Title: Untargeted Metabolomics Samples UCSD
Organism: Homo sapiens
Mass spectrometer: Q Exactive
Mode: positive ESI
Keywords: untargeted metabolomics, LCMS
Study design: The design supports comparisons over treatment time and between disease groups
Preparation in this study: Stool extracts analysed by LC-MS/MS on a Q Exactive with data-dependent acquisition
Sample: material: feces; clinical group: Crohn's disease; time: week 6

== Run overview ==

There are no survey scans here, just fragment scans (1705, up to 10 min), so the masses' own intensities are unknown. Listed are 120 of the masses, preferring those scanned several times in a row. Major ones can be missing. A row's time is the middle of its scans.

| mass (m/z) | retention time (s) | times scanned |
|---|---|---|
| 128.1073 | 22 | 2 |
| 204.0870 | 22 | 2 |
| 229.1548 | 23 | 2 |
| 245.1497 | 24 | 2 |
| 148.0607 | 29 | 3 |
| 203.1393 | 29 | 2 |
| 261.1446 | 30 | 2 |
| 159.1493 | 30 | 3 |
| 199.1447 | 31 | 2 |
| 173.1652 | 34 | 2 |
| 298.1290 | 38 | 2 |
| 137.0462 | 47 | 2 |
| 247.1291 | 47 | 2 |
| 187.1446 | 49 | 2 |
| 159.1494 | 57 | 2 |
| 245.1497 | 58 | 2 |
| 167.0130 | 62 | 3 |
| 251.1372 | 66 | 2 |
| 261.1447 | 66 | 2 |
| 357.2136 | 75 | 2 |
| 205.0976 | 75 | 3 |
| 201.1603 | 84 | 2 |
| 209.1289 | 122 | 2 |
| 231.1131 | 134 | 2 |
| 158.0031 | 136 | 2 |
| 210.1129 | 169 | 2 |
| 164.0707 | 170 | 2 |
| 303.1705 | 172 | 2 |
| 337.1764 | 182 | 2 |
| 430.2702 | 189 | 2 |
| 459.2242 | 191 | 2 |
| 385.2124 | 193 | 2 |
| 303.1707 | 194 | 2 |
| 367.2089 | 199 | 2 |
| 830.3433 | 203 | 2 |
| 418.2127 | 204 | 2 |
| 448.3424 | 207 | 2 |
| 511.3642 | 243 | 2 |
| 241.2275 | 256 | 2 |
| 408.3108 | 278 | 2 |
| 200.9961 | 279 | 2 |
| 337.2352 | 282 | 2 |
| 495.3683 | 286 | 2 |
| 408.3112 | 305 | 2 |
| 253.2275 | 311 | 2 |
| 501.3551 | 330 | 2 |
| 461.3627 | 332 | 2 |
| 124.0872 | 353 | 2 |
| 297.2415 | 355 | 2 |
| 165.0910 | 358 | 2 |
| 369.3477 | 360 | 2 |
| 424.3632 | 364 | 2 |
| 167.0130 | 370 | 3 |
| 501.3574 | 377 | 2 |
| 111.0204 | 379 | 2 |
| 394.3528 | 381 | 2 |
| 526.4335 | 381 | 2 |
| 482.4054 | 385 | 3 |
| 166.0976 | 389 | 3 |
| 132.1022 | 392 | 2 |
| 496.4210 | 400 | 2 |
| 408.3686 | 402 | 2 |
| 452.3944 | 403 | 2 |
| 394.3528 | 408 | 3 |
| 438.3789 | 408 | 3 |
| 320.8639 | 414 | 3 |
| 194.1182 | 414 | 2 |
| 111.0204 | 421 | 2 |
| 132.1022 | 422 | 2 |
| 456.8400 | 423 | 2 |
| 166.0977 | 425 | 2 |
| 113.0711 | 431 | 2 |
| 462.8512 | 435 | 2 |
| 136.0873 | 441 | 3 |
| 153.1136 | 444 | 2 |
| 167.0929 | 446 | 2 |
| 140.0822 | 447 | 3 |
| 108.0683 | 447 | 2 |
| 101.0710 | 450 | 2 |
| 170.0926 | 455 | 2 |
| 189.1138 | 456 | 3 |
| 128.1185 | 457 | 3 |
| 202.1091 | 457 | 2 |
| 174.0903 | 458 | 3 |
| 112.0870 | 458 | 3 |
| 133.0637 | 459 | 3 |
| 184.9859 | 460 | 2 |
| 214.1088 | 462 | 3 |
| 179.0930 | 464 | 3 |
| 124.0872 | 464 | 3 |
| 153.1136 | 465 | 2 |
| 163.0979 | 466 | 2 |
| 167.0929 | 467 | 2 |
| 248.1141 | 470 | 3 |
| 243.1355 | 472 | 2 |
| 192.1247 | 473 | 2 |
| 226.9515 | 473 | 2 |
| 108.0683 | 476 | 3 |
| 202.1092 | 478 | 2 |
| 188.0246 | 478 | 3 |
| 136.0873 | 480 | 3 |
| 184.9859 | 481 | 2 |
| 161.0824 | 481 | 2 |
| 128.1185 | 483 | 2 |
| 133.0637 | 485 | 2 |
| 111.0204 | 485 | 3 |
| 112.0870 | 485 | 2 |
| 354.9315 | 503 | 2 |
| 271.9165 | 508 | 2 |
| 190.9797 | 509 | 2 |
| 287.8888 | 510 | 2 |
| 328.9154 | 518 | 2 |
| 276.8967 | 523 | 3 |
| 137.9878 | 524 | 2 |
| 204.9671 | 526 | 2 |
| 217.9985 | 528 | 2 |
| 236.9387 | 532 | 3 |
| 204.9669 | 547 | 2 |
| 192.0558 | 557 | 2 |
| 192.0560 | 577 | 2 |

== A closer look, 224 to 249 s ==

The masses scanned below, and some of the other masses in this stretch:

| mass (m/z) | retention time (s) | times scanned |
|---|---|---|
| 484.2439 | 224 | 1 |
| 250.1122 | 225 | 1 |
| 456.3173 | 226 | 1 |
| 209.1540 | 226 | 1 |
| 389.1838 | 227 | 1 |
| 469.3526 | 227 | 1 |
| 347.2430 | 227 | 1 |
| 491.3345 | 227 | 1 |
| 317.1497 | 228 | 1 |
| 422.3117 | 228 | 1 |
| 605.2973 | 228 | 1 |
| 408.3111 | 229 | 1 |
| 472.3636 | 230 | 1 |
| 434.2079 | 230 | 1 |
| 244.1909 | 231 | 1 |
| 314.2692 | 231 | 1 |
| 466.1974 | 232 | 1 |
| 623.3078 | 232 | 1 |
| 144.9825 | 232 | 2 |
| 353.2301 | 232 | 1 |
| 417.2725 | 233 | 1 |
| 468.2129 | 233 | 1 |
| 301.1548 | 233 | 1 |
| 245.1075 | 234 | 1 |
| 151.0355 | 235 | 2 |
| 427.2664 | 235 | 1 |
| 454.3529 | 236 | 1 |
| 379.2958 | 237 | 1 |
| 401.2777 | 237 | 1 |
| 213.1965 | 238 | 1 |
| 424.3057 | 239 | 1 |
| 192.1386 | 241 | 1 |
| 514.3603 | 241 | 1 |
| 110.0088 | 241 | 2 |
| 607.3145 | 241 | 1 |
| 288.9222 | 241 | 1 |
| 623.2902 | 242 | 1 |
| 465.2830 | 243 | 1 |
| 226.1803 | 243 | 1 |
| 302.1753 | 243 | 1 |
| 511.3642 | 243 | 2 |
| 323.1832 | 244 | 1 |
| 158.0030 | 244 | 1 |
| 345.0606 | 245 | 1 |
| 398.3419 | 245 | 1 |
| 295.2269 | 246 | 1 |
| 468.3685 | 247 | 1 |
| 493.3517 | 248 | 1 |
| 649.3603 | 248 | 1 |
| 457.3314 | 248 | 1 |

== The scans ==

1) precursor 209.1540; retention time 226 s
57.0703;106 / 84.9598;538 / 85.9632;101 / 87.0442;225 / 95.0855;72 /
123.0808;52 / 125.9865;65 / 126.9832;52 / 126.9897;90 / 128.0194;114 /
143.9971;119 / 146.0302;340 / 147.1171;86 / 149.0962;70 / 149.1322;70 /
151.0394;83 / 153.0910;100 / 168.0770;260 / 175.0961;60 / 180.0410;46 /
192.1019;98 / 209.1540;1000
Ion formula probably C13H21O2+. This scan alone may not settle the call.

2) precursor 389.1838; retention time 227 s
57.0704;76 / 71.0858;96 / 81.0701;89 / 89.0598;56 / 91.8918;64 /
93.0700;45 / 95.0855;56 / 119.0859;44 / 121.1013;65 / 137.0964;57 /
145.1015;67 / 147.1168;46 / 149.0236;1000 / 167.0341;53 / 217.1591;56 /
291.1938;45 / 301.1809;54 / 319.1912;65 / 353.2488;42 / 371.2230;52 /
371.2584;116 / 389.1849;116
Small ions: 145.1015 C11H13+, 137.0964 C9H13O+, 121.1013 C9H13+, 95.0855 C7H11+, 89.0598 C4H9O2+, 81.0701 C6H9+, 71.0858 C5H11+, 57.0704 C4H9+. Formula candidates: C22H26N2NaO3+, score 0.10.

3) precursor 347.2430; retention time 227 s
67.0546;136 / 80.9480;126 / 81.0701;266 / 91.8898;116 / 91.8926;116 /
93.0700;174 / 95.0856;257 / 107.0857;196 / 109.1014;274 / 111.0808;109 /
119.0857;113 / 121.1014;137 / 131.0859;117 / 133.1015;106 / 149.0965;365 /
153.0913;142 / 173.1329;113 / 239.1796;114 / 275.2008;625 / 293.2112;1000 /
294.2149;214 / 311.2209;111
Likely formula C18H34O6 ([M+H]+, ion C18H35O6+).
Peak formulas, by exact mass:
67.0546: C5H7+
81.0701: C6H9+
93.0700: C7H9+
95.0856: C7H11+
107.0857: C8H11+
109.1014: C8H13+
111.0808: C7H11O+
119.0857: C9H11+
121.1014: C9H13+
131.0859: C10H11+
133.1015: C10H13+
149.0965: C10H13O+
153.0913: C9H13O2+
173.1329: C13H17+
275.2008: C18H27O2+
293.2112: C18H29O3+ loss of 3 H2O

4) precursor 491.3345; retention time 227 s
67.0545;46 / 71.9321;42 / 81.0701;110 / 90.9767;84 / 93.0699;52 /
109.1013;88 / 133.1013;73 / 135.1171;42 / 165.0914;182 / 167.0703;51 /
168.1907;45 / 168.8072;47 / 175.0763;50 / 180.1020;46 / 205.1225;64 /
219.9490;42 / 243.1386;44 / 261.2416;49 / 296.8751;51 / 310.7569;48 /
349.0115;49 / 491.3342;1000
Likely formula C27H48O6 ([M+Na]+, ion C27H48NaO6+). This ion alone may not settle the call.
Peak formulas, by exact mass:
67.0545: C5H7+
81.0701: C6H9+
93.0699: C7H9+
109.1013: C8H13+
133.1013: C10H13+
135.1171: C10H15+
165.0914: C10H13O2+
167.0703: C9H11O3+
175.0763: C11H11O2+
205.1225: C13H17O2+
243.1386: C16H19O2+
491.3342: C27H48NaO6+ (precursor)

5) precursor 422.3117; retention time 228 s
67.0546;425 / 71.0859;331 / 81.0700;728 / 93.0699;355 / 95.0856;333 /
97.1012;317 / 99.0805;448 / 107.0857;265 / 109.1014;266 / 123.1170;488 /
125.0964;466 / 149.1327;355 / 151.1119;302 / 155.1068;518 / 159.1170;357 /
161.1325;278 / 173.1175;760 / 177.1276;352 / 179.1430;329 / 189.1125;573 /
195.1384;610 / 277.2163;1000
Probably MG 18:1;O3, C21H40O7, as [M+NH4]+.
Peak formulas, by exact mass:
67.0546: C5H7+
71.0859: C5H11+
81.0700: C6H9+
93.0699: C7H9+
95.0856: C7H11+
97.1012: C7H13+
99.0805: C6H11O+
107.0857: C8H11+
109.1014: C8H13+
123.1170: C9H15+
125.0964: C8H13O+
149.1327: C11H17+
151.1119: C10H15O+
155.1068: C9H15O2+
159.1170: C12H15+
161.1325: C12H17+
173.1175: C9H17O3+
177.1276: C12H17O+
179.1430: C12H19O+
189.1125: C9H17O4+
195.1384: C12H19O2+
277.2163: C18H29O2+

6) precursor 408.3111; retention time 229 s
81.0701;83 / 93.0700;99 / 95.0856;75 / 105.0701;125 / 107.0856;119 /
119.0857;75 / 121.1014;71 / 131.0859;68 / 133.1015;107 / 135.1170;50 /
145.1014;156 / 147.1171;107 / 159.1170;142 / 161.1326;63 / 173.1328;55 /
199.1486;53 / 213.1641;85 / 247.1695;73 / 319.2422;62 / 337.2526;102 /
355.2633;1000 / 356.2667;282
[M+NH4]+ of C24H38O4; a weak lead is 7alpha-hydroxy-3-oxo-5beta-cholan-24-oate, CC(CCC(=O)O)C1CCC2C3C(O)CC4CC(=O)CCC4(C)C3CCC12C or something close to it.
Peak formulas, by exact mass:
81.0701: C6H9+
93.0700: C7H9+
95.0856: C7H11+
105.0701: C8H9+
107.0856: C8H11+
119.0857: C9H11+
121.1014: C9H13+
131.0859: C10H11+
133.1015: C10H13+
135.1170: C10H15+
145.1014: C11H13+
147.1171: C11H15+
159.1170: C12H15+
161.1326: C12H17+
173.1328: C13H17+
199.1486: C15H19+
213.1641: C16H21+
247.1695: C16H23O2+ loss of C8H19NO2
319.2422: C24H31+
337.2526: C24H33O+
355.2633: C24H35O2+ loss of 2 H2O + NH3

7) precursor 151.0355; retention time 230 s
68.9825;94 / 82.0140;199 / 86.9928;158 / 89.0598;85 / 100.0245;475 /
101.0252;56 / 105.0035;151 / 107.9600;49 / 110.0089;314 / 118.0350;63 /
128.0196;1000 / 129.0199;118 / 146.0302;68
Reads as magnesium adduct ion (MgC5H7N2O2+).

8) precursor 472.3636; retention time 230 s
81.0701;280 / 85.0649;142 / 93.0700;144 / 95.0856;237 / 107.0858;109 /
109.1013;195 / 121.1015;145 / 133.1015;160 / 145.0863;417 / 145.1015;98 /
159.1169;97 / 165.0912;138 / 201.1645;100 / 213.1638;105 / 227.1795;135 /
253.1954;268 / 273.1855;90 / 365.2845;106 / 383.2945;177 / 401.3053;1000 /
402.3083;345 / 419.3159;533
Likely formula C26H46O6 ([M+NH4]+, ion C26H50NO6+).
Peak formulas, by exact mass:
81.0701: C6H9+
85.0649: C5H9O+
93.0700: C7H9+
95.0856: C7H11+
107.0858: C8H11+
109.1013: C8H13+
121.1015: C9H13+
133.1015: C10H13+
145.0863: C7H13O3+
145.1015: C11H13+
159.1169: C12H15+
165.0912: C10H13O2+
201.1645: C15H21+
213.1638: C16H21+
227.1795: C17H23+
253.1954: C19H25+
383.2945: C26H39O2+
401.3053: C26H41O3+
419.3159: C26H43O4+ loss of 2 H2O + NH3
Chance of each structure for C26H46O6 [M+NH4]+:
27-Norcholestanehexol, CC(CCC(O)C(O)CO)C1CCC2C3C(O)CC4CC(O)CCC4(C)C3CC(O)C12C: 0.44
something else: 0.56

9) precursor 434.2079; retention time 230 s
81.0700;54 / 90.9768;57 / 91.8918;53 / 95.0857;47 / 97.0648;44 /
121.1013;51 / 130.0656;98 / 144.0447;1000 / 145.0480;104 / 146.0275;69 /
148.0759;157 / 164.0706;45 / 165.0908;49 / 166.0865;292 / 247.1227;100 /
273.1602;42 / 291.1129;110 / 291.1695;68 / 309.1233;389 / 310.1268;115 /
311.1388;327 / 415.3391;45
Likely formula C25H27N3O4 ([M+H]+, ion C25H28N3O4+).
Peak formulas, by exact mass:
81.0700: C6H9+
95.0857: C7H11+
97.0648: C6H9O+
121.1013: C9H13+
130.0656: C9H8N+
144.0447: C9H6NO+
148.0759: C9H10NO+
164.0706: C9H10NO2+
165.0908: C10H13O2+
166.0865: C9H12NO2+
247.1227: C17H15N2+ loss of C8H13NO4
273.1602: C16H21N2O2+ loss of C9H7NO2
291.1129: C18H15N2O2+ loss of C7H13NO2
309.1233: C18H17N2O3+ loss of C7H11NO
311.1388: C18H19N2O3+ loss of C7H9NO

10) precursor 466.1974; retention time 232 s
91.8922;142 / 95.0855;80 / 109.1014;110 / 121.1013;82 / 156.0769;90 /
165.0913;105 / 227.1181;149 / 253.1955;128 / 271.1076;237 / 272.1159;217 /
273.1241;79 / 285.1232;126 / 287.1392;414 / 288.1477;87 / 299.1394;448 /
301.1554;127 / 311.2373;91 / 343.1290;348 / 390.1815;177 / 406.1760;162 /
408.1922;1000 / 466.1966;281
Ion formula probably C25H28N3O6+.
Peak formulas, by exact mass:
95.0855: C7H11+
109.1014: C8H13+
121.1013: C9H13+
156.0769: C6H10N3O2+
165.0913: C10H13O2+
227.1181: C14H15N2O+
253.1955: C19H25+
271.1076: C15H15N2O3+ loss of C10H13NO3
272.1159: C15H16N2O3+•
273.1241: C15H17N2O3+ loss of C10H11NO3
285.1232: C16H17N2O3+ loss of C9H11NO3
287.1392: C16H19N2O3+ loss of C9H9NO3
299.1394: C17H19N2O3+ loss of C8H9NO3
301.1554: C17H21N2O3+ loss of C8H7NO3
343.1290: C18H19N2O5+ loss of C7H9NO
390.1815: C23H24N3O3+ loss of C2H4O3
406.1760: C23H24N3O4+ loss of C2H4O2
408.1922: C23H26N3O4+ loss of C2H2O2
466.1966: C25H28N3O6+ (precursor)

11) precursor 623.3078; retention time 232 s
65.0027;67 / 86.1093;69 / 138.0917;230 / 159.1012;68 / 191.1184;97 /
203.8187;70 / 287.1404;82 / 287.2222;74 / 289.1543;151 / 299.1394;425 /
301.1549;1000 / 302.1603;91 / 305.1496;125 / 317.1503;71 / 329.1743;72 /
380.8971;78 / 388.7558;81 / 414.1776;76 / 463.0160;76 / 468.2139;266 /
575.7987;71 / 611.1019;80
Likely formula C33H42N4O8 ([M+H]+, ion C33H43N4O8+). Likely class: Tetrapyrroles and derivatives.
Peak formulas, by exact mass:
65.0027: C4HO+
138.0917: C8H12NO+
159.1012: C8H15O3+
191.1184: C11H15N2O+
287.1404: C16H19N2O3+
287.2222: C16H31O4+
289.1543: C16H21N2O3+
299.1394: C17H19N2O3+
301.1549: C17H21N2O3+
305.1496: C16H21N2O4+
317.1503: C17H21N2O4+
468.2139: C25H30N3O6+ loss of C8H13NO2

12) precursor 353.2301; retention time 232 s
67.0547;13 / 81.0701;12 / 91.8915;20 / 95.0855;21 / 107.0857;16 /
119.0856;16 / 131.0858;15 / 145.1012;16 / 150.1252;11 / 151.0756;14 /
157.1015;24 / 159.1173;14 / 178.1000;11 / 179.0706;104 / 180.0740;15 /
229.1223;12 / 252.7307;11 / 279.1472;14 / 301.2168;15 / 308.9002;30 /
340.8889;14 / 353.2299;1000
Ion formula probably C18H34NaO5+. This scan alone may not settle the call.

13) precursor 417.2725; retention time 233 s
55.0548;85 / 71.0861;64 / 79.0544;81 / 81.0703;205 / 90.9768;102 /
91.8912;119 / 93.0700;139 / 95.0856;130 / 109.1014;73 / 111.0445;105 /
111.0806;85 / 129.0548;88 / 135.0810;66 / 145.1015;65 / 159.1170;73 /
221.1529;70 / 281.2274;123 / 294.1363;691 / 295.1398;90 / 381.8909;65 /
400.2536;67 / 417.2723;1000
Likely formula C22H38N2O4 ([M+Na]+, ion C22H38N2NaO4+). This ion alone may not settle the call.
Peak formulas, by exact mass:
55.0548: C4H7+
71.0861: C5H11+
79.0544: C6H7+
81.0703: C6H9+
93.0700: C7H9+
95.0856: C7H11+
109.1014: C8H13+
111.0445: C6H7O2+
111.0806: C7H11O+
129.0548: C6H9O3+
135.0810: C9H11O+
145.1015: C11H13+
159.1170: C12H15+
281.2274: C21H29+
417.2723: C22H38N2NaO4+ (precursor)

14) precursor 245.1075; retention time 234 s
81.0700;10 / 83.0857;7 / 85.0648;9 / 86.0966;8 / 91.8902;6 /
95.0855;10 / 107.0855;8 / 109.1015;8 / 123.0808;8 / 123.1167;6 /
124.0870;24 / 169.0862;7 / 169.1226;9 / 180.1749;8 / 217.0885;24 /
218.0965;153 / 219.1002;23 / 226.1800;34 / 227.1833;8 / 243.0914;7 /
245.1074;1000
Ion formula probably C17H13N2+. This spectrum alone may not be enough to confirm it.
Peak formulas, by exact mass:
217.0885: C16H11N+•
218.0965: C16H12N+ loss of HCN
245.1074: C17H13N2+ (precursor)

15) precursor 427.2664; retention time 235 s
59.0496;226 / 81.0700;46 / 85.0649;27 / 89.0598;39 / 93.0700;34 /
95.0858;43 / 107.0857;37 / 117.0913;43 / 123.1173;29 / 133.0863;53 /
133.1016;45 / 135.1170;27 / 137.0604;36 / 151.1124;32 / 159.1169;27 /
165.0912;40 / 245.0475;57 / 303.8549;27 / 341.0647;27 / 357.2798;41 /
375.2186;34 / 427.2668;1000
Small ions: 159.1169 C12H15+, 151.1124 C10H15O+, 137.0604 C8H9O2+, 135.1170 C10H15+, 133.1016 C10H13+, 133.0863 C6H13O3+, 123.1173 C9H15+, 117.0913 C6H13O2+, 107.0857 C8H11+, 95.0858 C7H11+, 93.0700 C7H9+, 89.0598 C4H9O2+, 85.0649 C5H9O+, 81.0700 C6H9+, 59.0496 C3H7O+. Often a marker: 133.0863 (polyethylene glycol unit), 89.0598 (polyethylene glycol unit); isomers are possible.

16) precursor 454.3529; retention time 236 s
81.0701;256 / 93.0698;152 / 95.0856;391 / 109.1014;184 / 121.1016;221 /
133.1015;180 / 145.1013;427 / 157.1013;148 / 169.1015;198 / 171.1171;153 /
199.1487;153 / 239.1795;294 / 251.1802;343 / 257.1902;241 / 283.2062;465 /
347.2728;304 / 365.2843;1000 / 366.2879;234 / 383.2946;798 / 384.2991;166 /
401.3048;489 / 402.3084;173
Likely formula C26H44O5 ([M+NH4]+, ion C26H48NO5+). Likely class: Steroids and steroid derivatives.
Peak formulas, by exact mass:
81.0701: C6H9+
93.0698: C7H9+
95.0856: C7H11+
109.1014: C8H13+
121.1016: C9H13+
133.1015: C10H13+
145.1013: C11H13+
157.1013: C12H13+
169.1015: C13H13+
171.1171: C13H15+
199.1487: C15H19+
239.1795: C18H23+
365.2843: C26H37O+
383.2946: C26H39O2+
401.3048: C26H41O3+ loss of 2 H2O + NH3

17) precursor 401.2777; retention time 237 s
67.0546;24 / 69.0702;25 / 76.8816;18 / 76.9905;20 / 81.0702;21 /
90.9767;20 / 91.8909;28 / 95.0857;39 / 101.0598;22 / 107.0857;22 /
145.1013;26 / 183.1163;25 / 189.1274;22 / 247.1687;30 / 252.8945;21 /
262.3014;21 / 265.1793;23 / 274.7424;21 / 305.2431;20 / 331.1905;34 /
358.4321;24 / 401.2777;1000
Ion formula C22H38N2NaO3+; adduct and structure open. This scan alone may not settle the call.
Peak formulas, by exact mass:
67.0546: C5H7+
69.0702: C5H9+
81.0702: C6H9+
95.0857: C7H11+
101.0598: C5H9O2+
107.0857: C8H11+
145.1013: C11H13+
183.1163: C14H15+
189.1274: C13H17O+
247.1687: C16H23O2+ loss of C6H15N2NaO
265.1793: C16H25O3+ loss of C6H13N2Na
401.2777: C22H38N2NaO3+ (precursor)
Chance of each structure for C22H38N2O3 [M+Na]+:
CC(=O)NC1CCC2(C)CCC(C(C)C(=O)NC3CCCC3)C(O)C2C1C: 0.15
CC(=O)NC1CCC2(C)CCC(C(C)C(=O)N3CCCCC3)C(O)C2C1C: 0.09
CC(C)NC(=O)C(C)C1CCC2(C)CCC(NC(=O)C3CC3)C(C)C2C1O: 0.08
CC1(C)CC2(CC(C)(C)N1)OC1(C=CCC(O)CCCCCCC1)NC2=O (in silico): 0.08
something else: 0.60

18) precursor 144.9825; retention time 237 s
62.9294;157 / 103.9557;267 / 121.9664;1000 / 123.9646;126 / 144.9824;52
Reads as inorganic or metal-containing ion.

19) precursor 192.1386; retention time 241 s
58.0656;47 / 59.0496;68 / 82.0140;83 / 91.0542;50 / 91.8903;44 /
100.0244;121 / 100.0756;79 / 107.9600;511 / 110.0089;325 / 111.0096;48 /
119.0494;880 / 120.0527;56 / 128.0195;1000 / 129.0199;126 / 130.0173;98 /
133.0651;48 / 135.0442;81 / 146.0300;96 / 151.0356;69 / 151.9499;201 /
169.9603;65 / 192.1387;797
Ion formula C12H18NO+; adduct and structure open. Some main peaks are unassigned, so the spectrum may be mixed.

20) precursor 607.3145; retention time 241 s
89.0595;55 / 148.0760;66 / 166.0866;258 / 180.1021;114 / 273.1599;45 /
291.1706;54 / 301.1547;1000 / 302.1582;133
Likely formula C33H42N4O7 ([M+H]+, ion C33H43N4O7+). Likely class: Tetrapyrroles and derivatives.
Peak formulas, by exact mass:
148.0760: C9H10NO+
166.0866: C9H12NO2+
180.1021: C10H14NO2+
273.1599: C16H21N2O2+
291.1706: C16H23N2O3+
301.1547: C17H21N2O3+

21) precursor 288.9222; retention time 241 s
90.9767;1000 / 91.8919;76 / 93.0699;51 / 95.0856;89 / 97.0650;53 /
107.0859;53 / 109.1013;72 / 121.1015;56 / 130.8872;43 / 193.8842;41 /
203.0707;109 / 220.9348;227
Reads as inorganic or metal-containing ion.

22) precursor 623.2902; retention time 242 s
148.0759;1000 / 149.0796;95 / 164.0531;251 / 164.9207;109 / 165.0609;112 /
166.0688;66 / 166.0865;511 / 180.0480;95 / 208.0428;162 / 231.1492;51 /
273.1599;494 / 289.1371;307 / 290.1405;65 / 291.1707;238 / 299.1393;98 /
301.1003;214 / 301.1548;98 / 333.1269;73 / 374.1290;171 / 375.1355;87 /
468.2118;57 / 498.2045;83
Ion formula probably C33H43N4O6S+.
Peak formulas, by exact mass:
148.0759: C9H10NO+
164.0531: C9H10NS+
165.0609: C9H11NS+•
166.0688: C9H12NS+
166.0865: C9H12NO2+
180.0480: C9H10NOS+
208.0428: C10H10NO2S+
231.1492: C14H19N2O+
273.1599: C16H21N2O2+
289.1371: C16H21N2OS+
291.1707: C16H23N2O3+
301.1003: C16H17N2O2S+
374.1290: C19H22N2O4S+•
375.1355: C22H19N2O4+

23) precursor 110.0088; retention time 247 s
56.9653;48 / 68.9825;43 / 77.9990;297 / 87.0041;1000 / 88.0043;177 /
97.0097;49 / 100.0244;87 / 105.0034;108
Reads as magnesium adduct ion (MgC3H4NO2+).

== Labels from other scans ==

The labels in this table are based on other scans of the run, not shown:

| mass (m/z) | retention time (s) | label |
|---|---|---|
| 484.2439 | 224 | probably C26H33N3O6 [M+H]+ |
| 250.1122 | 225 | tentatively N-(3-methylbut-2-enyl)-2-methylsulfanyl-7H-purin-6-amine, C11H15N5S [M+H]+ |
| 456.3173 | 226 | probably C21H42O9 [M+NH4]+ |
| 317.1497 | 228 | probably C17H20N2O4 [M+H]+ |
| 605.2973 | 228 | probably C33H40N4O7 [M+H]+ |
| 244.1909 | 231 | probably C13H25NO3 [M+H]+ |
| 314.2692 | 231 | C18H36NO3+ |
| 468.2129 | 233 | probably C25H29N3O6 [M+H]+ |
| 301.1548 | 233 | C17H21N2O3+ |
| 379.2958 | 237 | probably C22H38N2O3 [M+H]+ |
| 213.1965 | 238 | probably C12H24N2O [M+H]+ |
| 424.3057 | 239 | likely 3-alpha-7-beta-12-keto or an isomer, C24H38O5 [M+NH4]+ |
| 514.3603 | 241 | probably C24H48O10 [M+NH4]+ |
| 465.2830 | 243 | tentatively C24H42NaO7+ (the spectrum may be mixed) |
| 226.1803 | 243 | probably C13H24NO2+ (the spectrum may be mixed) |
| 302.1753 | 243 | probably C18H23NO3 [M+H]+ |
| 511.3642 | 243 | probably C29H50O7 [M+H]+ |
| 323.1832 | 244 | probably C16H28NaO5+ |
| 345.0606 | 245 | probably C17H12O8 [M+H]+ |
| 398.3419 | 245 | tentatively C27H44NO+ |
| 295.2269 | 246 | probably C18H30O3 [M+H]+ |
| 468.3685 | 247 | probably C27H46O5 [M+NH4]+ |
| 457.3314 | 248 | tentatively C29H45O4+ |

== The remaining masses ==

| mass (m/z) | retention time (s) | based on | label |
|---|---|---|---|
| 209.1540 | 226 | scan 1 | tentatively C13H21O2+ |
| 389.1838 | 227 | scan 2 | not assigned |
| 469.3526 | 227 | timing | probably [M+H]+ of the molecule that gives 491.3345 (C27H48O6) |
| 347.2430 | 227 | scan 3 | probably C18H34O6 [M+H]+ |
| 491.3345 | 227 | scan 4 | probably C27H48O6 [M+Na]+ |
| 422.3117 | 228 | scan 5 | likely MG 18:1;O3, C21H40O7 [M+NH4]+ |
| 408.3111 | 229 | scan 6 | tentatively 7alpha-hydroxy-3-oxo-5beta-cholan-24-oate or an isomer, C24H38O4 [M+NH4]+ |
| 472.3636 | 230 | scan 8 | probably C26H46O6 [M+NH4]+ |
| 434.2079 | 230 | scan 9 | probably C25H27N3O4 [M+H]+ |
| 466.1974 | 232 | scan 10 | tentatively C25H28N3O6+ |
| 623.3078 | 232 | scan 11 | probably C33H42N4O8 [M+H]+ |
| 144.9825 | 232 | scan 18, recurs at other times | probably an inorganic or metal-containing ion (perhaps background, or a peak's tail) |
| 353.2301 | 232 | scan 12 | tentatively C18H34NaO5+ |
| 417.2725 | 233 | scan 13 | probably C22H38N2O4 [M+Na]+ |
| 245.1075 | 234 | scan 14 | tentatively C17H13N2+ |
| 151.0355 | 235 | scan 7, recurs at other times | probably a magnesium adduct ion (perhaps background, or a peak's tail) |
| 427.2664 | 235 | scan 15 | not assigned |
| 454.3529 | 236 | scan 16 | probably C26H44O5 [M+NH4]+ |
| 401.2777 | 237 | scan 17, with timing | probably [M+Na]+ of the molecule that gives 379.2958 (C22H38N2O3) |
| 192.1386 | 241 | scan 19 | probably C12H18NO+ (the spectrum may be mixed) |
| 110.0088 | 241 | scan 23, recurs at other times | probably a magnesium adduct ion (perhaps background, or a peak's tail) |
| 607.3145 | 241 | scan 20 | probably C33H42N4O7 [M+H]+ |
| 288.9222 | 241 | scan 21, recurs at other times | probably an inorganic or metal-containing ion (perhaps background, or a peak's tail) |
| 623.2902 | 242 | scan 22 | tentatively C33H43N4O6S+ |
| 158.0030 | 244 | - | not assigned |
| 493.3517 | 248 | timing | probably [M+H-H2O]+ of the molecule that gives 511.3642 (C29H50O7) |
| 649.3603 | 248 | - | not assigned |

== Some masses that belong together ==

- At 227 s, 2 masses probably come from one molecule, C27H48O6: 491.3345 [M+Na]+ and 469.3526 [M+H]+.
- At 237 s, 2 masses probably come from one molecule, C22H38N2O3: 379.2958 [M+H]+ and 401.2777 [M+Na]+.
- At 243 s, 2 masses probably come from one molecule, C29H50O7: 511.3642 [M+H]+ and 493.3517 [M+H-H2O]+.